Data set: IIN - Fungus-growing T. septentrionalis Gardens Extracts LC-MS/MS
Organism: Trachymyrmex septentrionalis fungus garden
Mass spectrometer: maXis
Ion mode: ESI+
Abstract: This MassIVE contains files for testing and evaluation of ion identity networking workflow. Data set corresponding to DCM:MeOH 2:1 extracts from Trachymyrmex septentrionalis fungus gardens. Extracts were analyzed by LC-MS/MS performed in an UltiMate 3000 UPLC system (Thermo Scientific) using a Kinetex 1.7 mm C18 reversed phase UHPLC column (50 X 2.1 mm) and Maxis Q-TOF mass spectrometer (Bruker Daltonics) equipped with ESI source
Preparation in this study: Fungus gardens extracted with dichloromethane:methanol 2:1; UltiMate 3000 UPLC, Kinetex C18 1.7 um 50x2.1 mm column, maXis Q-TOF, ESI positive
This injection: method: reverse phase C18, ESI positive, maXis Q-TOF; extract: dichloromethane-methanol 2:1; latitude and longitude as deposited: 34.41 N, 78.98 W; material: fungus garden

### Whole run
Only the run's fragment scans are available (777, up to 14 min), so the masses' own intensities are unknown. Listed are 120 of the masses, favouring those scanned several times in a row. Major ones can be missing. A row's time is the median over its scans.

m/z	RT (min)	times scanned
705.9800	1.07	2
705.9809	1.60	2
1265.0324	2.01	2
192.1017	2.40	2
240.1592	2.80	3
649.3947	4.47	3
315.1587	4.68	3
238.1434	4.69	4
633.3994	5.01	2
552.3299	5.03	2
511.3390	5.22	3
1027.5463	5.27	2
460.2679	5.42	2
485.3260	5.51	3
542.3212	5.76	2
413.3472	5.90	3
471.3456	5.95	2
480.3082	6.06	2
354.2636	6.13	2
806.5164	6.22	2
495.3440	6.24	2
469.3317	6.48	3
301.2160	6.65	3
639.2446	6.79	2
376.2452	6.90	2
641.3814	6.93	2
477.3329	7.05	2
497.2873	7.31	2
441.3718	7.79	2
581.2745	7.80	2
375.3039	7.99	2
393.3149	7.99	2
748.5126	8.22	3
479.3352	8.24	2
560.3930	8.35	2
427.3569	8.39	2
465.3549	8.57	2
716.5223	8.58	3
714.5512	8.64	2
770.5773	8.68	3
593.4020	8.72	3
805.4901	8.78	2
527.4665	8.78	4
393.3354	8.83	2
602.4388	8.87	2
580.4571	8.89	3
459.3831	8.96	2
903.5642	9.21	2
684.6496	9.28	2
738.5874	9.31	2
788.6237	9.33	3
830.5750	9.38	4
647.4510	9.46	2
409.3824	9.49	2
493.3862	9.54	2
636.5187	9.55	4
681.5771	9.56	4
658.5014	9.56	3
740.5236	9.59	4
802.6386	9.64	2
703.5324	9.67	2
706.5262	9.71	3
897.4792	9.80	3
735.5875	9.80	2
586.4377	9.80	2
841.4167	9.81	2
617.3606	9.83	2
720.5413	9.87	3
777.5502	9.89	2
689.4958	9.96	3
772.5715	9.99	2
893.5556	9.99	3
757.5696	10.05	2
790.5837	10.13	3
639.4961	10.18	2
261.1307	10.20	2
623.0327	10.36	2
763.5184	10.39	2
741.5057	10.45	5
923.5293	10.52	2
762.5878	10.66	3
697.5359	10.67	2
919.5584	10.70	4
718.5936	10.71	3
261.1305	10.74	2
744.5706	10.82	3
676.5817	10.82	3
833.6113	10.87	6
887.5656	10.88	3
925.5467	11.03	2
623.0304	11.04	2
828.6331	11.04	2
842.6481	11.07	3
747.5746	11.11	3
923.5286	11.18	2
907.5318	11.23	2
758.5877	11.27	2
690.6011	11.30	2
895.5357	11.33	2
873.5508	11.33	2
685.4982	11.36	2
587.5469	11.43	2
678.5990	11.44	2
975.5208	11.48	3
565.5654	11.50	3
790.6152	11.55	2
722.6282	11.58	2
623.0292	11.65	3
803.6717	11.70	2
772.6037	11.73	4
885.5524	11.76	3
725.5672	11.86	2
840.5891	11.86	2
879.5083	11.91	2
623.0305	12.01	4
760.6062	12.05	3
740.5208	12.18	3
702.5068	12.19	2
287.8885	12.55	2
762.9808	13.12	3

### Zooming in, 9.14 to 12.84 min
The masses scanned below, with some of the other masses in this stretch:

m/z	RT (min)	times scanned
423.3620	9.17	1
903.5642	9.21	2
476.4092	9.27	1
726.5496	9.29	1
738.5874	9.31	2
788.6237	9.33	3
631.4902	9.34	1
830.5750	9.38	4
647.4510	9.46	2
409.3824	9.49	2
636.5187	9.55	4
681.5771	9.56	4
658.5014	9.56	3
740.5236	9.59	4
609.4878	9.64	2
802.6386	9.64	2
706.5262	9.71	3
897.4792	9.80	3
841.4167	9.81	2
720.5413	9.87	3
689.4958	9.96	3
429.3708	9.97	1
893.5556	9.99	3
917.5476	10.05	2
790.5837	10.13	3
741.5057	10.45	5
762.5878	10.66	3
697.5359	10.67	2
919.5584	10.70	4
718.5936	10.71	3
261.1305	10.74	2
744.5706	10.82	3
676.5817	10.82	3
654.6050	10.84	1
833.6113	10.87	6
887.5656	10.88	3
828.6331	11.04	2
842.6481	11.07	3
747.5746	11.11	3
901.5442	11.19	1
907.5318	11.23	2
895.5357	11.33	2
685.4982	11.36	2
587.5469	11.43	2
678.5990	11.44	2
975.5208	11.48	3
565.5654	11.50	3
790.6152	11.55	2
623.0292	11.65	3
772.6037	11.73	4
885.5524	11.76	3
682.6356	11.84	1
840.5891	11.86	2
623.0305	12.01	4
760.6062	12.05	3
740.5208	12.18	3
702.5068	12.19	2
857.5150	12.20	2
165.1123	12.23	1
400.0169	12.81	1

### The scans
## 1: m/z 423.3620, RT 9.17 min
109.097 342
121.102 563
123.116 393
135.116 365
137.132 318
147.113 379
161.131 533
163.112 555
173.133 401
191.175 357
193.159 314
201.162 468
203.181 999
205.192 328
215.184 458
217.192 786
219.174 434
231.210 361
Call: The ion is C30H47O+. Some main peaks are unassigned, so the spectrum may be mixed.

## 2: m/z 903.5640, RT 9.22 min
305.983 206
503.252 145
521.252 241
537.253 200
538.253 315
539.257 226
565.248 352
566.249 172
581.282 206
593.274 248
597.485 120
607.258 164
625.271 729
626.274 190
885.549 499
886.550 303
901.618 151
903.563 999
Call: Best ion formula, uncertain: C55H75N4O7+. Likely class: Tetrapyrroles and derivatives.
Peak formulas, by exact mass: 537.253 = C32H33N4O4+; 538.253 = C29H36N3O7+; 565.248 = C33H33N4O5+; 593.274 = C35H37N4O5+; 607.258 = C35H35N4O6+; 885.549 = C55H73N4O6+; 903.563 = C55H75N4O7+ (precursor)
Candidates for C55H74N4O7 [M+H]+, with the chance of each: C=Cc1c(C)c2cc3nc(c4c5nc(cc6[nH]c(cc1[nH]2)c(C)c6CC)C(C)=C5C(=O)OC4(O)C(=O)OC)C(CCC(=O)OCC=C(C)CCCC(C)CCCC(C)CCCC(C)C)C3C, p=0.14; C=Cc1c(C)c2cc3nc(c4c5nc(cc6[nH]c(cc1[nH]2)c(C)c6CC)C(C)=C5C1(O)OOC41C(=O)OC)C(CCC(=O)OCC=C(C)CCCC(C)CCCC(C)CCCC(C)C)C3C, p=0.06; other, p=0.80

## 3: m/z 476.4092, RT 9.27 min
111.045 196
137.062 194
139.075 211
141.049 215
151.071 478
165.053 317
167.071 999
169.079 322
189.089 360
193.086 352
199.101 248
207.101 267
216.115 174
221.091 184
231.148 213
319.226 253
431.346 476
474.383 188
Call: Best ion formula, uncertain: C30H54NO3+. Some main peaks are unassigned, so the spectrum may be mixed.

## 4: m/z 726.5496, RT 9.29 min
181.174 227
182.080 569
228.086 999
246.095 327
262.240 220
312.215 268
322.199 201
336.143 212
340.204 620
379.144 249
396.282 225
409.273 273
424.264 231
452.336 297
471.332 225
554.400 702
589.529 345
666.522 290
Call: Best ion formula, uncertain: C41H76NO9+. A better scan would help confirm this.
Peak formulas, by exact mass: 182.080 = C9H12NO3+; 228.086 = C10H14NO5+; 312.215 = C17H30NO4+; 322.199 = C18H28NO4+; 336.143 = C17H22NO6+; 340.204 = C25H26N+; 452.336 = C26H46NO5+; 471.332 = C26H47O7+

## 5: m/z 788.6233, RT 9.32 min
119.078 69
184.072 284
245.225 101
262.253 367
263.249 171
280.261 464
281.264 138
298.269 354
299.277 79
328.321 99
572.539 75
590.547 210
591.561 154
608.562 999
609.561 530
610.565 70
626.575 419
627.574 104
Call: A weak lead: HexCer 38:1;O4, C44H85NO10, [M+H]+.
Peak formulas, by exact mass: 245.225 = C18H29+; 262.253 = C18H32N+; 280.261 = C18H34NO+; 328.321 = C20H42NO2+; 590.547 = C38H72NO3+; 608.562 = C38H74NO4+; 609.561 = C42H73O2+; 626.575 = C38H76NO5+; 627.574 = C42H75O3+

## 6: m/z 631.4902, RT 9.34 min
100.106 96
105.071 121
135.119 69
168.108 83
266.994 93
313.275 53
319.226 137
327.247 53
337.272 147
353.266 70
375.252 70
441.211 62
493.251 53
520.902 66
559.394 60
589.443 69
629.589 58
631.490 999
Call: Neutral losses: C3H6 to 589.443. By mass alone: 105.071 C8H9+.

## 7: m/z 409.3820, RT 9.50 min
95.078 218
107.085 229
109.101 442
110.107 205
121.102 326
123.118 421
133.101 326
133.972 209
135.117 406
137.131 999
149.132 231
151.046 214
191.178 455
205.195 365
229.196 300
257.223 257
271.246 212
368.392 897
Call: Best ion formula, uncertain: C30H49+.

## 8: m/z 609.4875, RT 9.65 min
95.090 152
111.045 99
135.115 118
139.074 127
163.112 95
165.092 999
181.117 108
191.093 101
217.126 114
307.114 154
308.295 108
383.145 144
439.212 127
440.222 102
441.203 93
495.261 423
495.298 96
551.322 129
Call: Best ion formula, uncertain: C40H65O4+. Some main peaks are unassigned, so the spectrum may be mixed.

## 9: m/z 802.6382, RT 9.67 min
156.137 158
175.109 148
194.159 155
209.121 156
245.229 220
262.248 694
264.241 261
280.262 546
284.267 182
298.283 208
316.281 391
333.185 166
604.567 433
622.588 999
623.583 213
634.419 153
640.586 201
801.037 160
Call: A weak lead: HexCer 39:1;O4, C45H87NO10, [M+H]+.

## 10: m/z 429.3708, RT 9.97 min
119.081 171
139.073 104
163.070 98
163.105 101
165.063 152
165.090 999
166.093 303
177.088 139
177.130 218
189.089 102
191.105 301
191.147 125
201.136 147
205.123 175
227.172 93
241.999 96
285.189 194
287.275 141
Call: The ion is C29H49O2+. Some main peaks are unassigned, so the spectrum may be mixed.

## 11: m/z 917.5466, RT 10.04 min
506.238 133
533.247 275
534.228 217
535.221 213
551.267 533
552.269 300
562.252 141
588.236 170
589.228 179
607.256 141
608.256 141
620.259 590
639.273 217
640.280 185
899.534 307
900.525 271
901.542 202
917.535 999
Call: Neutral losses: NH3 to 900.525, H2O to 899.534.

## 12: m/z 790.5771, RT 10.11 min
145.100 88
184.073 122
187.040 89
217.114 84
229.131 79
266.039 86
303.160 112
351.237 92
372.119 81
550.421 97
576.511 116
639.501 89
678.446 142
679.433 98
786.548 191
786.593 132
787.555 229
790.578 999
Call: [M+H]+ of PC O-38:7, C46H80NO7P (rule-based lipid annotation).
Peak formulas, by exact mass: 184.073 = C5H15NO4P+; 187.040 = C11H7O3+; 303.160 = C18H23O4+; 372.119 = C16H23NO7P+; 678.446 = C38H65NO7P+; 790.578 = C46H81NO7P+ (precursor)

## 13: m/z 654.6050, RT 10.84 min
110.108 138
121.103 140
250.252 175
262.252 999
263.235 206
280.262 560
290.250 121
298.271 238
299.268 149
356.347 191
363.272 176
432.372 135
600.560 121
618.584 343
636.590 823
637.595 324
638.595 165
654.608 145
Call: Ion C40H80NO5+, likely [M+H]+ of C40H79NO5; structure open. Likely class: Sphingolipids.
Peak formulas, by exact mass: 250.252 = C17H32N+; 262.252 = C18H32N+; 263.235 = C18H31O+; 280.262 = C18H34NO+; 290.250 = C19H32NO+; 298.271 = C18H36NO2+; 600.560 = C36H74NO5+; 618.584 = C40H76NO3+; 636.590 = C40H78NO4+; 654.608 = C40H80NO5+ (precursor)

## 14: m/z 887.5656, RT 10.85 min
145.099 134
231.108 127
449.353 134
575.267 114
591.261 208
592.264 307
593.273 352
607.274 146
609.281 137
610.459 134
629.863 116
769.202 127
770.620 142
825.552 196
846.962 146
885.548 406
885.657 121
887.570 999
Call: Unassigned.

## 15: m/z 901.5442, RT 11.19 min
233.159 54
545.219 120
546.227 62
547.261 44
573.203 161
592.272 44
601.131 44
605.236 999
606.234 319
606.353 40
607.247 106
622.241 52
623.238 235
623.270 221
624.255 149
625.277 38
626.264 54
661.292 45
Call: Ion C55H73N4O7+, likely [M+H]+ of C55H72N4O7; structure open. Likely class: Tetrapyrroles and derivatives. A better scan would help confirm this.
Peak formulas, by exact mass: 233.159 = C9H21N4O3+; 545.219 = C33H29N4O4+; 547.261 = C35H35N2O4+; 573.203 = C35H29N2O6+; 592.272 = C37H38NO6+; 605.236 = C35H33N4O6+; 607.247 = C36H35N2O7+; 623.270 = C37H39N2O7+; 661.292 = C40H41N2O7+
Candidates for C55H72N4O7 [M+H]+, with the chance of each: C=Cc1c(C)c2cc3nc(c4c5[nH]c(cc6nc(cc1[nH]2)C(C=O)=C6CC)c(C)c5C(=O)C4(O)C(=O)OC)C(CCC(=O)OCC=C(C)CCCC(C)CCCC(C)CCCC(C)C)C3C, p=0.37; other, p=0.63

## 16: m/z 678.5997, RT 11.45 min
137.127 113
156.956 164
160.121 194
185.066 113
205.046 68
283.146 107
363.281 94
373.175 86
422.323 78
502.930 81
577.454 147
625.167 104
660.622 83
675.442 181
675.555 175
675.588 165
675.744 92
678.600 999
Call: Best ion formula, uncertain: C40H81NNaO5+. This ion alone may not settle the call.

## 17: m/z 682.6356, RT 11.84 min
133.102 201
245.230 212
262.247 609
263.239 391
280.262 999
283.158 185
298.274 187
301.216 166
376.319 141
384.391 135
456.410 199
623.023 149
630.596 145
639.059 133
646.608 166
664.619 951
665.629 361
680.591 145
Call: Ion C42H84NO5+, likely [M+H]+ of C42H83NO5; structure open.
Peak formulas, by exact mass: 133.102 = C10H13+; 263.239 = C18H31O+; 280.262 = C18H34NO+; 298.274 = C18H36NO2+; 301.216 = C20H29O2+; 646.608 = C42H80NO3+; 664.619 = C42H82NO4+

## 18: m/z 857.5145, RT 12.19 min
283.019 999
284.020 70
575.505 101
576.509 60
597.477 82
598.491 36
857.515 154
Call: Ion C43H79NaO13P+, likely [M+Na]+ of C43H79O13P; structure open.

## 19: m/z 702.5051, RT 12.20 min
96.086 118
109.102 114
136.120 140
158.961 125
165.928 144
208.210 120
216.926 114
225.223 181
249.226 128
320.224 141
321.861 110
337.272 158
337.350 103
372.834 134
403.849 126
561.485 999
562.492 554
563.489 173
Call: phosphatidylethanolamine; PE 33:2; C38H72NO8P; [M+H]+.
Peak formulas, by exact mass: 109.102 = C8H13+; 225.223 = C15H29O+; 320.224 = C19H30NO3+; 337.272 = C21H37O3+; 561.485 = C36H65O4+; 562.492 = C32H69NO4P+

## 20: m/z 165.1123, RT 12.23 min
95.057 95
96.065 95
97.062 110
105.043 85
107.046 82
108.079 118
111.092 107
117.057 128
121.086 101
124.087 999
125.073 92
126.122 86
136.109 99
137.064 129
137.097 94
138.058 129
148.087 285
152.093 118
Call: Best ion formula, uncertain: C8H13N4+. This spectrum alone may not be enough to confirm it.
Peak formulas, by exact mass: 105.043 = C6H5N2+; 111.092 = C6H11N2+; 124.087 = C6H10N3+; 148.087 = C8H10N3+

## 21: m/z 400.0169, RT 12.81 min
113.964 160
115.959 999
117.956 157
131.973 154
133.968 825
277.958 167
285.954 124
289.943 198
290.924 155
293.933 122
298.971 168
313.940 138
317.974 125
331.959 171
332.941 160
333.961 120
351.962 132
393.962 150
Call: Reads as inorganic or metal-containing ion. A better scan would help confirm this.

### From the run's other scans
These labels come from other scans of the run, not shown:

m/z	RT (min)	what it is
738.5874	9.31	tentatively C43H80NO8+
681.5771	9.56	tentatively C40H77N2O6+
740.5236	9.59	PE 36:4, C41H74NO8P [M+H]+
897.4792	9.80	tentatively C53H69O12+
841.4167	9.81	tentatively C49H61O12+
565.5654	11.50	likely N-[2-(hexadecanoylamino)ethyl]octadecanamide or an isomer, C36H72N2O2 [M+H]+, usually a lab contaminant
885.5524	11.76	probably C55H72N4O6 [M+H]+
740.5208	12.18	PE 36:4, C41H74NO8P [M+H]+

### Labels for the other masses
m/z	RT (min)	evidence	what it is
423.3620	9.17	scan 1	probably C30H47O+ (the spectrum may be mixed)
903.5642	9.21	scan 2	tentatively C55H75N4O7+
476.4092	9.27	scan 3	tentatively C30H54NO3+ (the spectrum may be mixed)
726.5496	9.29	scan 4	tentatively C41H76NO9+
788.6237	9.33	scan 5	tentatively HexCer 38:1;O4, C44H85NO10 [M+H]+
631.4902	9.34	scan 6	unassigned
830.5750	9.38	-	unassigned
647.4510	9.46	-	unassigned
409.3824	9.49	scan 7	tentatively C30H49+
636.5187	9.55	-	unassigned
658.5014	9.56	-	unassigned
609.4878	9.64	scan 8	tentatively C40H65O4+ (the spectrum may be mixed)
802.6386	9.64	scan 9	tentatively HexCer 39:1;O4, C45H87NO10 [M+H]+
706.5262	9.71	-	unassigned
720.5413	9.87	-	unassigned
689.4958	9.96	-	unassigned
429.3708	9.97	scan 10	probably C29H49O2+ (the spectrum may be mixed)
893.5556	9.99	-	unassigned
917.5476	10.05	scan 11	unassigned
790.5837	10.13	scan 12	PC O-38:7, C46H80NO7P [M+H]+
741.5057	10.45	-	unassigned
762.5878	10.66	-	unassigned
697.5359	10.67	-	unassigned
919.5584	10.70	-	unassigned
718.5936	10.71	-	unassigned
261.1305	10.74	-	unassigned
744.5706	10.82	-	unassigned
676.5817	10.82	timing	probably [M+Na]+ of the molecule that gives 654.6050 (C40H79NO5)
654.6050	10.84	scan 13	probably C40H79NO5 [M+H]+
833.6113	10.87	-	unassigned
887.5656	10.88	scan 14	unassigned
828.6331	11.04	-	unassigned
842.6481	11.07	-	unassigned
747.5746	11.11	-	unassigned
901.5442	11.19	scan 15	probably C55H72N4O7 [M+H]+
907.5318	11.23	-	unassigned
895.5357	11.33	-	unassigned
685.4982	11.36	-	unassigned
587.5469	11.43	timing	probably [M+Na]+ of the molecule that gives 565.5654 (likely N-[2-(hexadecanoylamino)ethyl]octadecanamide or an isomer), usually a lab contaminant
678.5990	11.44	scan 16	tentatively C40H81NNaO5+
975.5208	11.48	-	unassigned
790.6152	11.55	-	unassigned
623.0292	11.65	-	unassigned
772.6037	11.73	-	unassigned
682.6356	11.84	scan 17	probably C42H83NO5 [M+H]+
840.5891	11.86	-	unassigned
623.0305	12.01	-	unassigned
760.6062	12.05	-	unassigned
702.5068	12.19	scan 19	PE 33:2, C38H72NO8P [M+H]+
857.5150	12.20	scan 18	probably C43H79O13P [M+Na]+
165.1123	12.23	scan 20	tentatively C8H13N4+
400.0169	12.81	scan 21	probably an inorganic or metal-containing ion

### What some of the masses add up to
- At 10.84 min, 2 masses probably come from one molecule, C40H79NO5: 654.6050 [M+H]+ and 676.5817 [M+Na]+.
- At 11.50 min, 2 masses probably come from one molecule, likely N-[2-(hexadecanoylamino)ethyl]octadecanamide or an isomer (C36H72N2O2), usually a lab contaminant: 565.5654 [M+H]+ and 587.5469 [M+Na]+.